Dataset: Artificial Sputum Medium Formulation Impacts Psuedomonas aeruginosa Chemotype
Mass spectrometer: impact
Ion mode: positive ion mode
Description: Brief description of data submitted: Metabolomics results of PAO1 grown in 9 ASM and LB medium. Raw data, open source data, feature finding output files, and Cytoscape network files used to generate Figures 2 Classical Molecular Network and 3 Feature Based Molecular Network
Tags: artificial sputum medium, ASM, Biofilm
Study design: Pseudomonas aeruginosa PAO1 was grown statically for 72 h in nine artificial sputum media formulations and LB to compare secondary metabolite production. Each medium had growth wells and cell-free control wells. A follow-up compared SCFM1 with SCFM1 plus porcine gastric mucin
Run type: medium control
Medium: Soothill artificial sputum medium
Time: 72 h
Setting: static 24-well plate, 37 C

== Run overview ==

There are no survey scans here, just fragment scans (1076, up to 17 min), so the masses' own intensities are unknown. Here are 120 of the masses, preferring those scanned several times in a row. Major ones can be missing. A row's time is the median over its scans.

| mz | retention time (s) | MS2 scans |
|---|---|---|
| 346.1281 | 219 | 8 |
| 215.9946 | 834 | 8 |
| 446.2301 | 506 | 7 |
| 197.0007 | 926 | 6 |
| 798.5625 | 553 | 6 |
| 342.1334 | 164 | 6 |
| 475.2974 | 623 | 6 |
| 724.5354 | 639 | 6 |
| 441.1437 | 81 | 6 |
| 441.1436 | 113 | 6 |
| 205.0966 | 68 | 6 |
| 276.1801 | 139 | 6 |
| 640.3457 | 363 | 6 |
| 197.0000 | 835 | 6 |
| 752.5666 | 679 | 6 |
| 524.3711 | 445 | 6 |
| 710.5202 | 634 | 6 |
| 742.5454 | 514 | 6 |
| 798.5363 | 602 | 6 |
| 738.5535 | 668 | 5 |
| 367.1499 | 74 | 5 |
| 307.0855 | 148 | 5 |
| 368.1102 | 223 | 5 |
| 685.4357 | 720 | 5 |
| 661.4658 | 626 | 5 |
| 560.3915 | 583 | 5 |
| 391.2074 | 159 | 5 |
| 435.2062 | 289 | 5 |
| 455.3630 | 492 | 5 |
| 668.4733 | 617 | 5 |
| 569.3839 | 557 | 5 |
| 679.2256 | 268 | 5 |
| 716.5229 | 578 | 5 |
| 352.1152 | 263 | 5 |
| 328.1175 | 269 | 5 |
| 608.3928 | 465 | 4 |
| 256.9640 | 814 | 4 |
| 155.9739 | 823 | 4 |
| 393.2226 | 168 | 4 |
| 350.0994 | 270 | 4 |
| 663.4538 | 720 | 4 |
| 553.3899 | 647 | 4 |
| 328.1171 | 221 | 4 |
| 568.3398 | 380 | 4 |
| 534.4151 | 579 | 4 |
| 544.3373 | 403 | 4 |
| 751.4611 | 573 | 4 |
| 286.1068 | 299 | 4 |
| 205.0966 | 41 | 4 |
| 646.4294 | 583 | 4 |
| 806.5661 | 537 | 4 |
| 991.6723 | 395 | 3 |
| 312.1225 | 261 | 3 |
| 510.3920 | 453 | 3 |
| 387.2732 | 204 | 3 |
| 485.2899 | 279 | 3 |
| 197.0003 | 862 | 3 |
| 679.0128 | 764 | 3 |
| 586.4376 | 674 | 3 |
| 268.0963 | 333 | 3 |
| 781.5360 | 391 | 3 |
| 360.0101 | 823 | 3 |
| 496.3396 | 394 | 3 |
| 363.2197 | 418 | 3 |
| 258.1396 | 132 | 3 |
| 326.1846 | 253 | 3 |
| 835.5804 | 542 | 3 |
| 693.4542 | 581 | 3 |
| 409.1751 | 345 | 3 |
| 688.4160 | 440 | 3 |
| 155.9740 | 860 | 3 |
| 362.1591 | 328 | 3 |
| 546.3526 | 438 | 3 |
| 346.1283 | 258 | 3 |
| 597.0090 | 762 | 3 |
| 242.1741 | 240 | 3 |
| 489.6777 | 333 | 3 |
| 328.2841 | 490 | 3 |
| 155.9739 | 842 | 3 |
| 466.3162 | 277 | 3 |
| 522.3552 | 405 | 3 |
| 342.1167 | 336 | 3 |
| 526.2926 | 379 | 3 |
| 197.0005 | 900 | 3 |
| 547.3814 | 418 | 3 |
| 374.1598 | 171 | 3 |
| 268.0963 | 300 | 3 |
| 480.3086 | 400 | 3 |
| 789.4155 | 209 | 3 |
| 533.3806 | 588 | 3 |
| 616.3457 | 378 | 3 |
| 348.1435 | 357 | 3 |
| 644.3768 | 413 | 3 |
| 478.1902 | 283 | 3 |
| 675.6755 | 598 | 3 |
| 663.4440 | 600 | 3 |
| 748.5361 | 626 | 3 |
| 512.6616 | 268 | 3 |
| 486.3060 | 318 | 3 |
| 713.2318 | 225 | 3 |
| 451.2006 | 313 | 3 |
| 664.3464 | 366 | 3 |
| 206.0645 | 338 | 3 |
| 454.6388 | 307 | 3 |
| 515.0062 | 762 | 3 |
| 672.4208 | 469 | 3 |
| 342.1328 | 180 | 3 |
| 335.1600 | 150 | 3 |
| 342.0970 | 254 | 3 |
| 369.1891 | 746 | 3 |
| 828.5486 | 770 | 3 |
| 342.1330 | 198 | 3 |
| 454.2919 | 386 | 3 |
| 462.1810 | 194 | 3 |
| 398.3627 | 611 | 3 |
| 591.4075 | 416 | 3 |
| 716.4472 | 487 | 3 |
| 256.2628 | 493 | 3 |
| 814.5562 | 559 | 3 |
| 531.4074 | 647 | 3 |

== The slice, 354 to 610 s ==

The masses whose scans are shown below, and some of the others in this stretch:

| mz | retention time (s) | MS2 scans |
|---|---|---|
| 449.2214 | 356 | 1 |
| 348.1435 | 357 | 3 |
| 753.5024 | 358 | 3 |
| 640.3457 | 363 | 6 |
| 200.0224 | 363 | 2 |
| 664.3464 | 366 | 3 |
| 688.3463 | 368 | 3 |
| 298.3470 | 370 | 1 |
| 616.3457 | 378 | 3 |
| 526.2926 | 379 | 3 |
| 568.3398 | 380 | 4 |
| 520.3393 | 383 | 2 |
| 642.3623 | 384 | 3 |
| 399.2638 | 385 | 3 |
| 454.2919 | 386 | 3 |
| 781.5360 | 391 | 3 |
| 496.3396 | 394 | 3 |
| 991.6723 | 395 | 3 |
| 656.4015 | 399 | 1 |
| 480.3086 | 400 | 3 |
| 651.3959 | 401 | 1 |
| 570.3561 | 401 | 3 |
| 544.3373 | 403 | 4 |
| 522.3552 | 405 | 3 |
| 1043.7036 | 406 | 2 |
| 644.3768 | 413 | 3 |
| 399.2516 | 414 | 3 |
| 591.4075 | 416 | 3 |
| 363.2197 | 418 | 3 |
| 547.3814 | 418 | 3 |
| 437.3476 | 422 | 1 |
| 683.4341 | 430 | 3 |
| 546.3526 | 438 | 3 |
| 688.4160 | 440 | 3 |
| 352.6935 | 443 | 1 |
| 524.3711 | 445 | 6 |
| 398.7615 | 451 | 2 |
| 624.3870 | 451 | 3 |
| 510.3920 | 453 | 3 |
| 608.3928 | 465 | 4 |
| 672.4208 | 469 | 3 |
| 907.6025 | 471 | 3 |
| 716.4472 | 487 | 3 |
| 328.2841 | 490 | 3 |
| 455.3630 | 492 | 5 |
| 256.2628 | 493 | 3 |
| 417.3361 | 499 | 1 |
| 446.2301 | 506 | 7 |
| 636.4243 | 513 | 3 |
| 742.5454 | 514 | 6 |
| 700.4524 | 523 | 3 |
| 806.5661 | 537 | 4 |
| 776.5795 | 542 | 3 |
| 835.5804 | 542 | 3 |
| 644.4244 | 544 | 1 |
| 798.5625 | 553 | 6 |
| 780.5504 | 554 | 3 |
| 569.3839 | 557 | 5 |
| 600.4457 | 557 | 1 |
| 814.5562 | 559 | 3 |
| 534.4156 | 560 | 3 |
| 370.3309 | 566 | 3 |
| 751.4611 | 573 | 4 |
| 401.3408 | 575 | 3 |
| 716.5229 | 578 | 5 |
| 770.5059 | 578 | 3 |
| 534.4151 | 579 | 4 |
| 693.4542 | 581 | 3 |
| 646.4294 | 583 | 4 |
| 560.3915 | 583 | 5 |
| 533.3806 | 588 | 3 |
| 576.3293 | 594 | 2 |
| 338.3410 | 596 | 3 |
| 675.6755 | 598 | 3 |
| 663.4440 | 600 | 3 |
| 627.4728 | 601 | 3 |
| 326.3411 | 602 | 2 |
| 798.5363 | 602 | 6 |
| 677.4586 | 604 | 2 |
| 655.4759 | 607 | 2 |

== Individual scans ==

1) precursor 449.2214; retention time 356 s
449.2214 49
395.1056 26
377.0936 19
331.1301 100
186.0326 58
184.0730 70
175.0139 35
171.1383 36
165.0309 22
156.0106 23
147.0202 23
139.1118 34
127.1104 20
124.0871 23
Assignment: Fragments with one fitting formula: 171.1383 C10H19O2+. No confident formula. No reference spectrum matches.

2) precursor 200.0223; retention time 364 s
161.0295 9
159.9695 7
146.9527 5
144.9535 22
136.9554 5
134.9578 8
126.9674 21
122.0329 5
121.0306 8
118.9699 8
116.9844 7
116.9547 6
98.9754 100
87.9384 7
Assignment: Reads as inorganic or metal-containing ion.

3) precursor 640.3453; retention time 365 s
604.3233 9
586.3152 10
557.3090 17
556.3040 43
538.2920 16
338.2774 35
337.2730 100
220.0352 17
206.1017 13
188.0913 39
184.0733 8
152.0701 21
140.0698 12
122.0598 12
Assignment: Ion C29H55NO12P+, likely [M+H]+ of C29H54NO12P; structure open. Likely class: Glycerophospholipids.
Candidates for C29H54NO12P [M+H]+, with the chance of each:
  CCCCCC=CCC=CCCCCCCCC(=O)OCC(O)COP(=O)(O)OCCNCC1(O)OCC(O)C(O)C1O 44%
  CCCCCC=CCC=CCCCCCCCC(=O)OC(CO)COP(=O)(O)OCCNCC1(O)OCC(O)C(O)C1O 27%
  Hexosyl LPE 18:2, CCCCCC=CCC=CCCCCCCCC(=O)OC(CO)COP(=O)(O)OCCNC1OC(CO)C(O)C(O)C1O 6%
  not listed 23%
Peak assignments:
  122.0598 C7H8NO+
  140.0698 C7H10NO2+
  152.0701 C8H10NO2+
  188.0913 C8H14NO4+
  206.1017 C8H16NO5+
  220.0352 C7H11NO5P+
  337.2730 C21H37O3+
  538.2920 C28H45NO7P+
  556.3040 C28H47NO8P+
  586.3152 C29H49NO9P+
  604.3233 C29H51NO10P+

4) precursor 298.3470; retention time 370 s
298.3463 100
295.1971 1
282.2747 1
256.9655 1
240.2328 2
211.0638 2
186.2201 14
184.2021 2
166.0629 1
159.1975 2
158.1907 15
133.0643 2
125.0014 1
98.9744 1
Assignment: The ion is C20H44N+.
Peak assignments:
  158.1907 C10H24N+
  186.2201 C12H28N+
  298.3463 C20H44N+ precursor

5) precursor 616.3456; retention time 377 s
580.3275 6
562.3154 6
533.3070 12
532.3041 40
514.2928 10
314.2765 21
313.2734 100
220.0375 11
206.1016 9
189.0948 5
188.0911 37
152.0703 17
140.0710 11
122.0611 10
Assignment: Ion C27H55NO12P+, likely [M+H]+ of C27H54NO12P; structure open. Likely class: Glycerophospholipids.
Candidates for C27H54NO12P [M+H]+, with the chance of each:
  CCCCCCCCCCCCCCCC(=O)OCC(O)COP(=O)(O)OCCNCC1(O)OCC(O)C(O)C1O 41%
  CCCCCCCCCCCCCCCC(=O)OC(CO)COP(=O)(O)OCCNCC1(O)OCC(O)C(O)C1O 13%
  not listed 46%
Peak assignments:
  140.0710 C7H10NO2+
  152.0703 C8H10NO2+
  188.0911 C8H14NO4+
  206.1016 C8H16NO5+
  220.0375 C7H11NO5P+
  313.2734 C19H37O3+
  514.2928 C26H45NO7P+
  532.3041 C26H47NO8P+
  562.3154 C27H49NO9P+
  580.3275 C27H51NO10P+

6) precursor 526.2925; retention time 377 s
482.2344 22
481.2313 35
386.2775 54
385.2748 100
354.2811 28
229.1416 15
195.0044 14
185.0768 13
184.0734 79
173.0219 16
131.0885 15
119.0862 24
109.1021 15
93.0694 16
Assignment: The ion is C27H45NO7P+. Likely class: Glycerophospholipids.
Peak assignments:
  93.0694 C7H9+
  109.1021 C8H13+
  119.0862 C9H11+
  173.0219 C3H10O6P+
  195.0044 C5H8O6P+
  354.2811 C24H36NO+
  385.2748 C25H37O3+
  481.2313 C25H38O7P+

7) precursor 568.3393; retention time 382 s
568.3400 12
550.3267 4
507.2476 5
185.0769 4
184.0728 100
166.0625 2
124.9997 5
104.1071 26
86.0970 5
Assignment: Fragments are those of a lysophosphatidylcholine. Mass fits LPC 22:6, C30H50NO7P, as [M+H]+.
Peak assignments:
  86.0970 C5H12N+
  104.1071 C5H14NO+
  124.9997 C2H6O4P+
  550.3267 C30H49NO6P+
  568.3400 C30H51NO7P+ precursor

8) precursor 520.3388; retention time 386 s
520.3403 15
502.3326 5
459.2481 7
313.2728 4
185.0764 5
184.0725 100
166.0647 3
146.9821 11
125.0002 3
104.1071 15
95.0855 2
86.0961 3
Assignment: A weak lead: LPC 18:2, C26H50NO7P, [M+H]+.
Peak assignments:
  104.1071 C5H14NO+
  520.3403 C26H51NO7P+ precursor

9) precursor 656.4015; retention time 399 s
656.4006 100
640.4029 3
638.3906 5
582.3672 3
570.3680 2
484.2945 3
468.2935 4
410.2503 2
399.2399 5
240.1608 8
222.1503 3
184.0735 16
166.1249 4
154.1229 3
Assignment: Precursor loses H2O to 638.3906. Fragments with one fitting formula: 154.1229 C9H16NO+. No confident formula. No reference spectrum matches.

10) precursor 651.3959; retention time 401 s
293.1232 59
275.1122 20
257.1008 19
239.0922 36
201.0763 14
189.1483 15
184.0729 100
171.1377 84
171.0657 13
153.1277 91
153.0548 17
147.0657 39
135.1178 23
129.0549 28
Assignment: Fragments with one fitting formula: 153.1277 C10H17O+, 153.0548 C8H9O3+, 129.0549 C6H9O3+. No confident formula. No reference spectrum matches.

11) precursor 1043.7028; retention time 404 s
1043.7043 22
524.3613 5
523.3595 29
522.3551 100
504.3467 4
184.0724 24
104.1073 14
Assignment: The ion is C52H105N2O14P2+. Some main peaks are unassigned, so the spectrum may be mixed.

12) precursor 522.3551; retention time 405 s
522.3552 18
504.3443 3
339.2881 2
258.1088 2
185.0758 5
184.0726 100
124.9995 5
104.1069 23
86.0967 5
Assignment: LPC 18:1, C26H52NO7P, [M+H]+; lysophosphatidylcholine by its class-specific fragments.
Peak assignments:
  86.0967 C5H12N+
  104.1069 C5H14NO+
  124.9995 C2H6O4P+
  522.3552 C26H53NO7P+ precursor

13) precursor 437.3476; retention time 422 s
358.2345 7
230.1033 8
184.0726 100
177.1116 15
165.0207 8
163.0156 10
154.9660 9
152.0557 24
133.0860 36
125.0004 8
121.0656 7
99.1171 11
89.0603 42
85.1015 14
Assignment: Fragments with one fitting formula: 121.0656 C8H9O+, 99.1171 C7H15+, 89.0603 C4H9O2+, 85.1015 C6H13+. No confident formula. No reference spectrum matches.

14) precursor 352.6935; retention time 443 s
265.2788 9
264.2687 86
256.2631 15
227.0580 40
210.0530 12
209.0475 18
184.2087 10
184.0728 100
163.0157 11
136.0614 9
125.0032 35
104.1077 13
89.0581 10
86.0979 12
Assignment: Fragments with one fitting formula: 104.1077 C5H14NO+. No confident formula. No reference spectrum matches.

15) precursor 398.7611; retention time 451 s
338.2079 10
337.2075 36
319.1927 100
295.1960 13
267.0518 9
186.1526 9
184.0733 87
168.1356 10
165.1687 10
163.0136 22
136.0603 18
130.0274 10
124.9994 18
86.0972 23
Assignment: Fragments with one fitting formula: 86.0972 C5H12N+. No confident formula. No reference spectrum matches.

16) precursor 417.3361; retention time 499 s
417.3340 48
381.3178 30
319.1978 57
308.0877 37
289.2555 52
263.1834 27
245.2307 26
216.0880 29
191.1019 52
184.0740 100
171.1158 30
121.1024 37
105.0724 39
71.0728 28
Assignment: No confident formula. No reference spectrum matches.

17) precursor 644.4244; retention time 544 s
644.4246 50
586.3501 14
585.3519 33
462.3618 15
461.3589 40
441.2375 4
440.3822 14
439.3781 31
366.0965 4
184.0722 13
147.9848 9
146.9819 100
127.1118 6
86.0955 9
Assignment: Probably PC 24:0, C32H64NO8P, as [M+Na]+.
Peak assignments:
  86.0955 C5H12N+
  127.1118 C8H15O+
  146.9819 C2H5NaO4P+
  585.3519 C29H55NaO8P+
  586.3501 C28H54NNaO8P+
  644.4246 C32H64NNaO8P+ precursor

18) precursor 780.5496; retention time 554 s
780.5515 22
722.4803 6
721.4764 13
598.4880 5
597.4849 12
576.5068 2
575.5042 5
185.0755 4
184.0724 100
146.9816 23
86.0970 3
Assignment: Ion formula probably C42H80NNaO8P+. Likely class: Glycerophospholipids.
Peak assignments:
  146.9816 C2H5NaO4P+
  575.5042 C37H67O4+
  721.4764 C39H71NaO8P+
  780.5515 C42H80NNaO8P+ precursor

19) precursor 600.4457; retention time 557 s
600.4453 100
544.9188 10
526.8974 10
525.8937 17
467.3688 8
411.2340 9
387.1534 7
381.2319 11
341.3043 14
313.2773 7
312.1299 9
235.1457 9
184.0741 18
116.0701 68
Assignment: Fragments with one fitting formula: 116.0701 C5H10NO2+. No confident formula. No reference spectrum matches.

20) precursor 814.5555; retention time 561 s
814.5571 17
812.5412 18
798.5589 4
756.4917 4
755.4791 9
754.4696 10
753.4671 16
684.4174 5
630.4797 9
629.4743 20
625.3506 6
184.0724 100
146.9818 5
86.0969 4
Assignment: A weak lead: PC 36:4;O2, C44H80NO10P, [M+H]+.
Peak assignments:
  86.0969 C5H12N+
  814.5571 C44H81NO10P+ precursor

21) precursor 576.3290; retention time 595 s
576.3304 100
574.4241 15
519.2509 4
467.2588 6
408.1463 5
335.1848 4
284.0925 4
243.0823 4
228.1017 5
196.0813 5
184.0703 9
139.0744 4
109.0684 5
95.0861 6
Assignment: Fragments with one fitting formula: 95.0861 C7H11+. No confident formula. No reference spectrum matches.

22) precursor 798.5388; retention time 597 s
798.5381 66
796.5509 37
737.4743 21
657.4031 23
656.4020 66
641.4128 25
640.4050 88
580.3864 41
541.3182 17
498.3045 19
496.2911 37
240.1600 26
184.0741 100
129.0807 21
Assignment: No confident formula. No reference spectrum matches.

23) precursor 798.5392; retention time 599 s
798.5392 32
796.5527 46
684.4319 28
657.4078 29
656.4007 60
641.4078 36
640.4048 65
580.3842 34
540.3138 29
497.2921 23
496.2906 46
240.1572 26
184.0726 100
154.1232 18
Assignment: Fragments with one fitting formula: 154.1232 C9H16NO+. No confident formula. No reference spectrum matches.

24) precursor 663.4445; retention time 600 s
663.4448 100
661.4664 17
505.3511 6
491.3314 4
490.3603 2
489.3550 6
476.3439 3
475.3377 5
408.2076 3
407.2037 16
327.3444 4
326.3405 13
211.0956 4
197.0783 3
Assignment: No confident formula. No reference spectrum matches.

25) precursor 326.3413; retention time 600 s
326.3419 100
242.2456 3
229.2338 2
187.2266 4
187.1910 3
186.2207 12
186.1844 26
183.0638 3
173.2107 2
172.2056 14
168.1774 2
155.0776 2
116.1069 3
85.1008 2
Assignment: Ion formula probably C21H44NO+. This scan alone may not settle the call.
Peak assignments:
  85.1008 C6H13+
  116.1069 C6H14NO+
  172.2056 C11H26N+
  186.1844 C11H24NO+
  186.2207 C12H28N+
  326.3419 C21H44NO+ precursor

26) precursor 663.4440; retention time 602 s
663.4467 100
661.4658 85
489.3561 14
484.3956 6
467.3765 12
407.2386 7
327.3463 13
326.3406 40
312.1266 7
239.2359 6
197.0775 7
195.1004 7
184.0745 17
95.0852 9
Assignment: Fragments with one fitting formula: 95.0852 C7H11+. No confident formula. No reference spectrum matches.

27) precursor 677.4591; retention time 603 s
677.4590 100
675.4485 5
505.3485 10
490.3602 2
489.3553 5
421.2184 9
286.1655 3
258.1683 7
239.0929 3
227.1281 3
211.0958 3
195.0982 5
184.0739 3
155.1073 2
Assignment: Fragments with one fitting formula: 155.1073 C9H15O2+. No confident formula. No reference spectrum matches.

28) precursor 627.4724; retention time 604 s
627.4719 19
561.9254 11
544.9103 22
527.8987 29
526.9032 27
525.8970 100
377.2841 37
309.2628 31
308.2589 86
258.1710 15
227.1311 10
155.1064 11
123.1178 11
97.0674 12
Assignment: No confident formula. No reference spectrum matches.

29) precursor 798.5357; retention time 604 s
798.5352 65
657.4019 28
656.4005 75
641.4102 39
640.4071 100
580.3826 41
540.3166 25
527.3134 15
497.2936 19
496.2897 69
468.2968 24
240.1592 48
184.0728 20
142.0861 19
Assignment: No confident formula. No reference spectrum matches.

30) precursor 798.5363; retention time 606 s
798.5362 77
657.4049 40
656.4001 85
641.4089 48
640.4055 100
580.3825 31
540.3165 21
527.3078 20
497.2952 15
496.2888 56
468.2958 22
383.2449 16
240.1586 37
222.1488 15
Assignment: No confident formula. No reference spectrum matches.

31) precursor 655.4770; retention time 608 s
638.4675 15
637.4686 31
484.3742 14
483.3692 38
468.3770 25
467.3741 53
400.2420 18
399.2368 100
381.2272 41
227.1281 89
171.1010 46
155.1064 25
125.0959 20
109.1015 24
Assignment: Ion formula probably C37H67O9+.
Peak assignments:
  109.1015 C8H13+
  125.0959 C8H13O+
  155.1064 C9H15O2+
  171.1010 C9H15O3+
  227.1281 C12H19O4+
  381.2272 C21H33O6+
  399.2368 C21H35O7+
  467.3741 C28H51O5+
  483.3692 C28H51O6+
  637.4686 C37H65O8+

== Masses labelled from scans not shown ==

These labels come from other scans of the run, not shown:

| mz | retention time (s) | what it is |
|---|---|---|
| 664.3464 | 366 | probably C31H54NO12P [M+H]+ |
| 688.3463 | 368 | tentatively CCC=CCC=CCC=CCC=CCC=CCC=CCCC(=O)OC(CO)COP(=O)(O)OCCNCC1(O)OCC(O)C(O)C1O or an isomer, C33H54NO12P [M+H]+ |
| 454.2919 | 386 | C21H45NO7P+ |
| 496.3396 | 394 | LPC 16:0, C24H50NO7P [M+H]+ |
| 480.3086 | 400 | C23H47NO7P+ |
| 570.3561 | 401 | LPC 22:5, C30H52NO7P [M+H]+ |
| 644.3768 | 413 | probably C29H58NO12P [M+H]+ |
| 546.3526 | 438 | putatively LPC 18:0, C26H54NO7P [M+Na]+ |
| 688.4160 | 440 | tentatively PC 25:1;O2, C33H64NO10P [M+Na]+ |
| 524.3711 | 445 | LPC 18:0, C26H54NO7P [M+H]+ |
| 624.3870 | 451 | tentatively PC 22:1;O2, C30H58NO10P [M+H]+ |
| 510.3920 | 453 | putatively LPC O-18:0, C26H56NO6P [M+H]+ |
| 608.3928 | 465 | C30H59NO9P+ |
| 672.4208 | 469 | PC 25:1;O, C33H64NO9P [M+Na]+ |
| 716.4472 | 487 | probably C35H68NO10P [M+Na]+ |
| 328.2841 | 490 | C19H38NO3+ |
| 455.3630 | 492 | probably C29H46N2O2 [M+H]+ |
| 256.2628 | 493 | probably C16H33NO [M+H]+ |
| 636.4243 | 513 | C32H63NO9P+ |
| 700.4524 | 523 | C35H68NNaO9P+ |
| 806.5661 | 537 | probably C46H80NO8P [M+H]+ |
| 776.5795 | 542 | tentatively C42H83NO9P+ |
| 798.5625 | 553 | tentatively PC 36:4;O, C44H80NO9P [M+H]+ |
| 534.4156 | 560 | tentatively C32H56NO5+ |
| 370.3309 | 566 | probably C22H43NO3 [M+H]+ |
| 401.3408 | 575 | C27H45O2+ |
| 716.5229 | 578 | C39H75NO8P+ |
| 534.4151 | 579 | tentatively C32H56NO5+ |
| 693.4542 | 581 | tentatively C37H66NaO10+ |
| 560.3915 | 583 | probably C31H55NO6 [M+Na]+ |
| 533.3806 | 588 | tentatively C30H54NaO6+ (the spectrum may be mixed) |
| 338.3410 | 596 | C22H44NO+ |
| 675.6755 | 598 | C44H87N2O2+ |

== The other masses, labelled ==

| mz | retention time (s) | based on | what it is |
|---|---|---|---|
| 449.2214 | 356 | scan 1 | not assigned |
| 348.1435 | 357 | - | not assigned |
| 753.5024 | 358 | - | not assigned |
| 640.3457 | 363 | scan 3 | probably C29H54NO12P [M+H]+ |
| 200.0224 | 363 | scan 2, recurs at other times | probably an inorganic or metal-containing ion (perhaps background, or a peak's tail) |
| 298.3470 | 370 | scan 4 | C20H44N+ |
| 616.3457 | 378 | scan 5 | probably C27H54NO12P [M+H]+ |
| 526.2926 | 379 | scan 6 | C27H45NO7P+ |
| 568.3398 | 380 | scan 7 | LPC 22:6, C30H50NO7P [M+H]+ |
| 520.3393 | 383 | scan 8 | tentatively LPC 18:2, C26H50NO7P [M+H]+ |
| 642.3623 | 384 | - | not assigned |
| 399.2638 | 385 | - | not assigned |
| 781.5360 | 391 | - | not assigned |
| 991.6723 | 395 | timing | probably [2M+H]+ of the molecule that gives 496.3396 (LPC 16:0) |
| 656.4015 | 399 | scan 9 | not assigned |
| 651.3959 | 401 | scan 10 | not assigned |
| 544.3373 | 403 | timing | probably [M+Na]+ of the molecule that gives 522.3552 (LPC 18:1) |
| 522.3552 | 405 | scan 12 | LPC 18:1, C26H52NO7P [M+H]+ |
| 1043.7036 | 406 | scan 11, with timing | probably [2M+H]+ of the molecule that gives 522.3552 (LPC 18:1) |
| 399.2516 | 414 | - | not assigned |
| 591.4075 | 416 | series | likely a PEG-type polymer or detergent, one of a series with steps of C2H4O |
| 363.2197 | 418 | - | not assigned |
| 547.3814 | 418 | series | likely a PEG-type polymer or detergent, one of a series with steps of C2H4O |
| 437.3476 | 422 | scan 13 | not assigned |
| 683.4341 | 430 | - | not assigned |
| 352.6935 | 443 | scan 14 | not assigned |
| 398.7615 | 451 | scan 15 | not assigned |
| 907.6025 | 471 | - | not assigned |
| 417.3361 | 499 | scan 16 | not assigned |
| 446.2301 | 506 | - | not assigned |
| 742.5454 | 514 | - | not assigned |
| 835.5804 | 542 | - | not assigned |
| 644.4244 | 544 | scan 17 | likely PC 24:0, C32H64NO8P [M+Na]+ |
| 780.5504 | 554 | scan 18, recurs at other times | tentatively C42H80NNaO8P+ (perhaps background, or a peak's tail) |
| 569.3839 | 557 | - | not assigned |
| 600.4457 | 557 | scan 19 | not assigned |
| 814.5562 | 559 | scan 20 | tentatively PC 36:4;O2, C44H80NO10P [M+H]+ |
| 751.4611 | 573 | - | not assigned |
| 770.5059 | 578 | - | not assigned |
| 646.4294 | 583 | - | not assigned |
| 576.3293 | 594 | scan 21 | not assigned |
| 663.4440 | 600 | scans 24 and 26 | not assigned |
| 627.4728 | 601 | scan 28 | not assigned |
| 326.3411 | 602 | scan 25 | tentatively C21H44NO+ |
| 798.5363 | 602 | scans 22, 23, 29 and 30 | not assigned |
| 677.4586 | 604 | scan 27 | not assigned |
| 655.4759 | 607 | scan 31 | tentatively C37H67O9+ |

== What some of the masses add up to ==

- At 394 s, 2 masses probably come from one molecule, LPC 16:0 (C24H50NO7P): 496.3396 [M+H]+ and 991.6723 [2M+H]+.
- At 405 s, 3 masses probably come from one molecule, LPC 18:1 (C26H52NO7P): 522.3552 [M+H]+, 544.3373 [M+Na]+ and 1043.7036 [2M+H]+.